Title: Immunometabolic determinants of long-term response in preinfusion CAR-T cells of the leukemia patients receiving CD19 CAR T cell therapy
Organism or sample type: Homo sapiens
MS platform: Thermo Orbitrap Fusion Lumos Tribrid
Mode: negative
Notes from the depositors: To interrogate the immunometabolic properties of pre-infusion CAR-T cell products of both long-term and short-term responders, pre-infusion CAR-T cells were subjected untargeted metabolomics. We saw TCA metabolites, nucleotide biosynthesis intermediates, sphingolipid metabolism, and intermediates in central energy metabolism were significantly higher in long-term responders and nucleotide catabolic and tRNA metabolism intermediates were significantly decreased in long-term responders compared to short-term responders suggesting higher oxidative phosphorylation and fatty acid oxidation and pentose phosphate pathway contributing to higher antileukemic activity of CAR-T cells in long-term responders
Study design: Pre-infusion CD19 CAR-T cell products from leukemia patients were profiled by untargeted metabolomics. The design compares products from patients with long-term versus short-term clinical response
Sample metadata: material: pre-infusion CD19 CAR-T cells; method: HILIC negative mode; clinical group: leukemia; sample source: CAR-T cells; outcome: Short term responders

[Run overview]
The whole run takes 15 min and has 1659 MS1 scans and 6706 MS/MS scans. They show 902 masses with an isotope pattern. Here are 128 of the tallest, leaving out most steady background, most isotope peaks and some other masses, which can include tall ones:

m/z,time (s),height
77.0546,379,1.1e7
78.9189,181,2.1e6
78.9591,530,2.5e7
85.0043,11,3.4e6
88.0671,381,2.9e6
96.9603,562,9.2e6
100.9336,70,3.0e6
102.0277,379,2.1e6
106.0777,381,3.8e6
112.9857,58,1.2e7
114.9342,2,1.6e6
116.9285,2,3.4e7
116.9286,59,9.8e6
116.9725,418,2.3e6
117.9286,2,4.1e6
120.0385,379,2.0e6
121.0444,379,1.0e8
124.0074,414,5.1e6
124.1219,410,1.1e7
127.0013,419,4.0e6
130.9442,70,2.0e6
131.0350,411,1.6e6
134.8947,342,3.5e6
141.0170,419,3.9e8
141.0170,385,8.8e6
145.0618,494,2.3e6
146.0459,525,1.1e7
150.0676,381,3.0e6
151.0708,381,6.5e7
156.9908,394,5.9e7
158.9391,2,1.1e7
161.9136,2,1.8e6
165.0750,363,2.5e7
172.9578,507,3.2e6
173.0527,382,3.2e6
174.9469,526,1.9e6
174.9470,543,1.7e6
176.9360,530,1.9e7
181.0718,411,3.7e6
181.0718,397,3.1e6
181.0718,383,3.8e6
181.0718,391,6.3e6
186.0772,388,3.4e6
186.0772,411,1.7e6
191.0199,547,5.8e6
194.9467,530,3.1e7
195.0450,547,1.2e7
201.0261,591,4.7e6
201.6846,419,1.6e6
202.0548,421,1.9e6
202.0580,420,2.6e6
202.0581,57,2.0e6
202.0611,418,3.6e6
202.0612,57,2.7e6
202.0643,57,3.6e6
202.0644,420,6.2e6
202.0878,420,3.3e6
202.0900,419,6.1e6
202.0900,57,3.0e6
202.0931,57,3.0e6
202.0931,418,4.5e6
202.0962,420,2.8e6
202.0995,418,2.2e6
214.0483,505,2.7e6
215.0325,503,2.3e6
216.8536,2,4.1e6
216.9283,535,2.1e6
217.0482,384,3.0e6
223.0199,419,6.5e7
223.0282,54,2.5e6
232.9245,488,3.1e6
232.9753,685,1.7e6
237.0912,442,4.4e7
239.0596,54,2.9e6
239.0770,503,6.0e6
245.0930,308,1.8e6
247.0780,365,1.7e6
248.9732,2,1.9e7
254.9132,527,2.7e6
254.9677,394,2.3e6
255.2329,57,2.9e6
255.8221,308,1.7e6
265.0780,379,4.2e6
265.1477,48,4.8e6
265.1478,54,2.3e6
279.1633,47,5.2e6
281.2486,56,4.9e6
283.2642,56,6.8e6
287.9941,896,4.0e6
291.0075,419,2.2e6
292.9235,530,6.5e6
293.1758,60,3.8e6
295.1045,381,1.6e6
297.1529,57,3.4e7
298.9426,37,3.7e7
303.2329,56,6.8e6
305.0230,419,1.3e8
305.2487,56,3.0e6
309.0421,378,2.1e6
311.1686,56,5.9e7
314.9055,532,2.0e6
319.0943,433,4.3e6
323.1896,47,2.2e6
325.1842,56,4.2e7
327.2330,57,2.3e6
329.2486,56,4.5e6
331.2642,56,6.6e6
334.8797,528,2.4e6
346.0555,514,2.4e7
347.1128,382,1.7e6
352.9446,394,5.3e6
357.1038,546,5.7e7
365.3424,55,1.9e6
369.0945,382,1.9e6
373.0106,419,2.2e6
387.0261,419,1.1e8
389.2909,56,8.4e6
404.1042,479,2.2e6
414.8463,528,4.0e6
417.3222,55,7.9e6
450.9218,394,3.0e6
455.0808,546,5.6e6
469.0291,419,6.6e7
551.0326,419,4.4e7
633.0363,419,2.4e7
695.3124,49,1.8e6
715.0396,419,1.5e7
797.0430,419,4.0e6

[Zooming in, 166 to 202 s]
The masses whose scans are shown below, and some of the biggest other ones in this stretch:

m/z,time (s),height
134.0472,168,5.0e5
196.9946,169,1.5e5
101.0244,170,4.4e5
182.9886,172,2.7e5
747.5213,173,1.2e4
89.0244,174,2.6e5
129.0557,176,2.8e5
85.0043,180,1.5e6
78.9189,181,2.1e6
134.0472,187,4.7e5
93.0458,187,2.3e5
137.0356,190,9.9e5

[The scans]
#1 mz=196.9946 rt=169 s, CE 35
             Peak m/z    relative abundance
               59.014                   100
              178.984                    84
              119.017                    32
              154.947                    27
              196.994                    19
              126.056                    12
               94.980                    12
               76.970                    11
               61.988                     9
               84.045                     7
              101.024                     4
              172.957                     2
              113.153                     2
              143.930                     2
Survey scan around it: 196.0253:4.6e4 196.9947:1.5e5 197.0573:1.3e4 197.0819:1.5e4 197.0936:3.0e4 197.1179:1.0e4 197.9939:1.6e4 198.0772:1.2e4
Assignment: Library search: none. Formula candidates: C5H9O4S2-, score 0.82. The first would be C5H10O4S2 as [M-H]-. If C5H9O4S2-: assigned product ions: 178.984 C5H7O3S2-, 154.947 C2H3O4S2-, 119.017 C4H7O2S-, 94.980 CH3O3S-, 76.970 CHO2S-, 59.014 C2H3O2-. Mass differences fit H2O to 178.984, C3H6 to 154.947.

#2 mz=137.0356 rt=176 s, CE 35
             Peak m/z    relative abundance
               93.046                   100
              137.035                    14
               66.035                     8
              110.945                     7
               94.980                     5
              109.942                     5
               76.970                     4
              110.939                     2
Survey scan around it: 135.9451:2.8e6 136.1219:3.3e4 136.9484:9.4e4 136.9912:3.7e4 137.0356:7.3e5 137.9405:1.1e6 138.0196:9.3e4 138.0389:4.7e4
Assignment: Ion formula C6H5N2O2-; adduct and structure open. Estimated probability 1.00.
Peak formulas, by exact mass:
- 66.035 C4H4N- loss of C2HNO2
- 93.046 C5H5N2- loss of CO2
- 137.035 C6H5N2O2- precursor

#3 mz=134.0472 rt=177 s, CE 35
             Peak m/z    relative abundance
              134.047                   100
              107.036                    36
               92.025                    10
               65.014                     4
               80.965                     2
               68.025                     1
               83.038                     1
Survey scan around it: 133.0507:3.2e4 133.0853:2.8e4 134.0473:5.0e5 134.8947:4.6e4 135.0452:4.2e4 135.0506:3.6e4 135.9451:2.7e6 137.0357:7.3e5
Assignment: Adenine, Nc1nc[nH]c2ncnc1-2; C5H5N5, [M-H]-. No standard was run. Estimated probability 0.95.
Peak formulas, by exact mass:
- 65.014 C3HN2- loss of C2H3N3
- 92.025 C4H2N3- loss of CH2N2
- 107.036 C4H3N4- loss of HCN
- 134.047 C5H4N5- precursor
Structure candidates for C5H5N5 [M-H]-, most likely first:
- 0.95 Adenine, Nc1nc[nH]c2ncnc1-2
- 0.05 something else

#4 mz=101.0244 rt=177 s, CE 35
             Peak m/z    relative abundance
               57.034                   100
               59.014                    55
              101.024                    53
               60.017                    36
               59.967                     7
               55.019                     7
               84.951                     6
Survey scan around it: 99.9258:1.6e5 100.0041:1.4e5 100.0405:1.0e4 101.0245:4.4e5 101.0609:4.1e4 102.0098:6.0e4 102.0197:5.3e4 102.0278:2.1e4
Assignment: Ion formula C4H5O3-; adduct and structure open. Estimated probability 1.00.
Peak formulas, by exact mass:
- 55.019 C3H3O- loss of CH2O2
- 57.034 C3H5O- loss of CO2
- 59.014 C2H3O2- loss of C2H2O
- 101.024 C4H5O3- precursor

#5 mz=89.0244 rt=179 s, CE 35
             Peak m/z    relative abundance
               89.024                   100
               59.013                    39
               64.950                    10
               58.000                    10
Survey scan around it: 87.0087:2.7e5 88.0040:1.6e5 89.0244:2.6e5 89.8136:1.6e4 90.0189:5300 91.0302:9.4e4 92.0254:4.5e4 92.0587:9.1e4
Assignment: Ion C3H5O3-, likely [M-H]- of C3H6O3; structure open. Estimated probability 0.97.
Peak formulas, by exact mass:
- 59.013 C2H3O2- loss of CH2O
- 89.024 C3H5O3- precursor
Structure candidates for C3H6O3 [M-H]-, most likely first:
- 0.36 3-hydroxypropionic acid, O=C(O)CCO
- 0.10 Methoxyacetic acid, COCC(=O)O
- 0.06 3-(hydroxymethyl)oxiran-2-ol, OCC1OC1O
- 0.48 something else

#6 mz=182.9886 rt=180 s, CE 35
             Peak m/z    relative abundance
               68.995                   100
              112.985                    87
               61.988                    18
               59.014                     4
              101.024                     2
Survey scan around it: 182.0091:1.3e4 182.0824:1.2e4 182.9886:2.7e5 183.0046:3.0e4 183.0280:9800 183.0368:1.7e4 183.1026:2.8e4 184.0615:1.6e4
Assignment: Ion formula C3HF6O2-; adduct and structure open. Estimated probability 0.99.
Peak formulas, by exact mass:
- 68.995 CF3-
- 112.985 C2F3O2- loss of CHF3

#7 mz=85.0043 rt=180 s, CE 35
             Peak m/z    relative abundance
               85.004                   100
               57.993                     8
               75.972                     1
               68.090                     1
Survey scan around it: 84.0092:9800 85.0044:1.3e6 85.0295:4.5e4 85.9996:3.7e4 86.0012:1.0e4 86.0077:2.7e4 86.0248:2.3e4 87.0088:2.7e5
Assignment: Ion C2HN2O2-, likely [M-H]- of C2H2N2O2; structure open. Estimated probability 0.91.
Peak formulas, by exact mass:
- 57.993 CNO2- loss of HCN
- 85.004 C2HN2O2- precursor
Structure candidates for C2H2N2O2 [M-H]-, most likely first:
- 0.14 1-cyano-N-hydroxyformamide, N#CC(=O)NO
- 0.86 something else

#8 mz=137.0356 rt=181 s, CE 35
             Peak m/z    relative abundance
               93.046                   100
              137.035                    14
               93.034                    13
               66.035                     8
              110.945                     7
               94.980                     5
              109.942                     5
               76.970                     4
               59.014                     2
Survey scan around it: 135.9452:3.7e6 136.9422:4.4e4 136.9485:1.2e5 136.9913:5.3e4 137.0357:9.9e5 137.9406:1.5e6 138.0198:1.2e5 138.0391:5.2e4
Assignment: Ion C6H5N2O2-, likely [M-H]- of C6H6N2O2; structure open. Estimated probability 1.00.
Peak formulas, by exact mass:
- 66.035 C4H4N- loss of C2HNO2
- 93.046 C5H5N2- loss of CO2
- 137.035 C6H5N2O2- precursor
Structure candidates for C6H6N2O2 [M-H]-, most likely first:
- 0.11 Urocanic acid, O=C(O)C=Cc1cnc[nH]1
- 0.08 2-aminonicotinic acid, Nc1ncccc1C(=O)O
- 0.81 something else

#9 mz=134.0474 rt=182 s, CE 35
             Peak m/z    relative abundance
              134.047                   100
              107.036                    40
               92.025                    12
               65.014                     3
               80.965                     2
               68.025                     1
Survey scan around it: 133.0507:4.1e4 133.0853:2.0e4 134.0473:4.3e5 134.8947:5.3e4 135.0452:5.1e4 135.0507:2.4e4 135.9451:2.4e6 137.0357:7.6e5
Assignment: Adenine, Nc1nc[nH]c2ncnc1-2; C5H5N5, [M-H]-. No standard was run. Estimated probability 0.95.
Peak formulas, by exact mass:
- 65.014 C3HN2- loss of C2H3N3
- 92.025 C4H2N3- loss of CH2N2
- 107.036 C4H3N4- loss of HCN
- 134.047 C5H4N5- precursor
Structure candidates for C5H5N5 [M-H]-, most likely first:
- 0.95 Adenine, Nc1nc[nH]c2ncnc1-2
- 0.05 something else

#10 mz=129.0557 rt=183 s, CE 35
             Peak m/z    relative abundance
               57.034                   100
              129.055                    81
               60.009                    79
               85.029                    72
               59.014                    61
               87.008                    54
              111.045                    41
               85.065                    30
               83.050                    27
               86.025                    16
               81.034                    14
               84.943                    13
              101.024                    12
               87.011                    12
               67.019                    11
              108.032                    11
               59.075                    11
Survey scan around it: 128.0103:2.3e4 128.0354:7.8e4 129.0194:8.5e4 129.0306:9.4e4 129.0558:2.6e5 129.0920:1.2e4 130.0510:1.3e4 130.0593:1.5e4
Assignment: Ion formula C6H9O3-; adduct and structure open. Estimated probability 1.00.
Peak formulas, by exact mass:
- 57.034 C3H5O- loss of C3H4O2
- 59.014 C2H3O2- loss of C4H6O
- 67.019 C4H3O- loss of C2H6O2
- 81.034 C5H5O- loss of CH4O2
- 83.050 C5H7O- loss of CH2O2
- 85.029 C4H5O2- loss of C2H4O
- 85.065 C5H9O- loss of CO2
- 87.008 C3H3O3- loss of C3H6
- 101.024 C4H5O3- loss of C2H4
- 111.045 C6H7O2- loss of H2O
- 129.055 C6H9O3- precursor

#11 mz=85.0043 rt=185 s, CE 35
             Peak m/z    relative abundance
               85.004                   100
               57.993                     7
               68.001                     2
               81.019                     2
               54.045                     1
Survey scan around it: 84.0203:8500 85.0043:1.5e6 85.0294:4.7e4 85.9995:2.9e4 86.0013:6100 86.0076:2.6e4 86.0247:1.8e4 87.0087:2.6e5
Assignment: Ion C2HN2O2-, likely [M-H]- of C2H2N2O2; structure open. Estimated probability 0.97.
Peak formulas, by exact mass:
- 57.993 CNO2- loss of HCN
- 68.001 C2N2O-•
- 85.004 C2HN2O2- precursor
Structure candidates for C2H2N2O2 [M-H]-, most likely first:
- 0.30 1-cyano-N-hydroxyformamide, N#CC(=O)NO
- 0.04 Furoxan, [O-][n+]1ccno1
- 0.66 something else

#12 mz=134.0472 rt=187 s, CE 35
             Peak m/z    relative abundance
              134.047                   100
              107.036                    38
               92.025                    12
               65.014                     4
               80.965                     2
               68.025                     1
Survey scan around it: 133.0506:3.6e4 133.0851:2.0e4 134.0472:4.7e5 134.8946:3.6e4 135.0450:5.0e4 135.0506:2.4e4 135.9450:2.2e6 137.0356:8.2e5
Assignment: Adenine, Nc1nc[nH]c2ncnc1-2; C5H5N5, [M-H]-. No standard was run. Estimated probability 0.95.
Peak formulas, by exact mass:
- 65.014 C3HN2- loss of C2H3N3
- 92.025 C4H2N3- loss of CH2N2
- 107.036 C4H3N4- loss of HCN
- 134.047 C5H4N5- precursor
Structure candidates for C5H5N5 [M-H]-, most likely first:
- 0.95 Adenine, Nc1nc[nH]c2ncnc1-2
- 0.05 something else

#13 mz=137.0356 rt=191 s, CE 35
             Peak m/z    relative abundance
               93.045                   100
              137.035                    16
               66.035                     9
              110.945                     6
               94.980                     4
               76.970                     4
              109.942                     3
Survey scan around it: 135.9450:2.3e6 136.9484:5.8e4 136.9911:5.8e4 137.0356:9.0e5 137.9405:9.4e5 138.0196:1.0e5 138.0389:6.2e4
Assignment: Ion formula C6H5N2O2-; adduct and structure open. Estimated probability 1.00.
Peak formulas, by exact mass:
- 66.035 C4H4N- loss of C2HNO2
- 93.045 C5H5N2- loss of CO2
- 137.035 C6H5N2O2- precursor

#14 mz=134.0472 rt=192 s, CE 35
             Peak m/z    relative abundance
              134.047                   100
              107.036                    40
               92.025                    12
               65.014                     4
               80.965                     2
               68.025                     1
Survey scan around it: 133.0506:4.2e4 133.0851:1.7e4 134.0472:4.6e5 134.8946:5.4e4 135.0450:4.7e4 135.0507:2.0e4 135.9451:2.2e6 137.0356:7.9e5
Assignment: Adenine, Nc1nc[nH]c2ncnc1-2; C5H5N5, [M-H]-. No standard was run. Estimated probability 0.95.
Peak formulas, by exact mass:
- 65.014 C3HN2- loss of C2H3N3
- 92.025 C4H2N3- loss of CH2N2
- 107.036 C4H3N4- loss of HCN
- 134.047 C5H4N5- precursor
Structure candidates for C5H5N5 [M-H]-, most likely first:
- 0.95 Adenine, Nc1nc[nH]c2ncnc1-2
- 0.05 something else

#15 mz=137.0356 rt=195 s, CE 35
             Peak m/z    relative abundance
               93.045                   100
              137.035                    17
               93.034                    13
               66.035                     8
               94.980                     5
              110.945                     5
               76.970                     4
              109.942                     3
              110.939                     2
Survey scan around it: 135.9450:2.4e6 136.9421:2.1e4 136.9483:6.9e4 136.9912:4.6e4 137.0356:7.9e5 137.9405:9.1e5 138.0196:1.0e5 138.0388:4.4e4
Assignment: Ion formula C6H5N2O2-; adduct and structure open. Estimated probability 1.00.
Peak formulas, by exact mass:
- 66.035 C4H4N- loss of C2HNO2
- 93.045 C5H5N2- loss of CO2
- 137.035 C6H5N2O2- precursor

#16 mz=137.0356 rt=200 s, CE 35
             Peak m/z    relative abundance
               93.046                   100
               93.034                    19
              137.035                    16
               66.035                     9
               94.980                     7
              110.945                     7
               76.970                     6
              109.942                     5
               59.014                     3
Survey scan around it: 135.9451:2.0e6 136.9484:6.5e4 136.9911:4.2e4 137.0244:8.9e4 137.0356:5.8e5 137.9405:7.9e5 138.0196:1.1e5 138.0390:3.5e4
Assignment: Ion formula C6H5N2O2-; adduct and structure open. Estimated probability 1.00.
Peak formulas, by exact mass:
- 66.035 C4H4N- loss of C2HNO2
- 93.046 C5H5N2- loss of CO2
- 137.035 C6H5N2O2- precursor

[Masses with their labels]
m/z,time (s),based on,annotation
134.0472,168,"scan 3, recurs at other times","Adenine, C5H5N5 [M-H]- (perhaps background, or a peak's tail)"
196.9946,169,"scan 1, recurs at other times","unknown (perhaps background, or a peak's tail)"
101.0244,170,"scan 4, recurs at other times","C4H5O3- (perhaps background, or a peak's tail)"
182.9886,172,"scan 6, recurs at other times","C3HF6O2- (perhaps background, or a peak's tail)"
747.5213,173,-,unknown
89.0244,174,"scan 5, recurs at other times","probably C3H6O3 [M-H]- (perhaps background, or a peak's tail)"
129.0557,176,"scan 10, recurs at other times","C6H9O3- (perhaps background, or a peak's tail)"
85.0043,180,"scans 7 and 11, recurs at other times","probably C2H2N2O2 [M-H]- (perhaps background, or a peak's tail)"
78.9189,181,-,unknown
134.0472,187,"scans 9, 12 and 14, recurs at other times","Adenine, C5H5N5 [M-H]- (perhaps background, or a peak's tail)"
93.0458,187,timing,probably an in-source fragment of the molecule that gives 137.0356 (C6H6N2O2)
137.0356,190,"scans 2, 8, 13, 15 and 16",probably C6H6N2O2 [M-H]-

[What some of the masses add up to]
- At 190 s, 2 masses probably come from one molecule, C6H6N2O2: 137.0356 [M-H]- and 93.0458 fragment.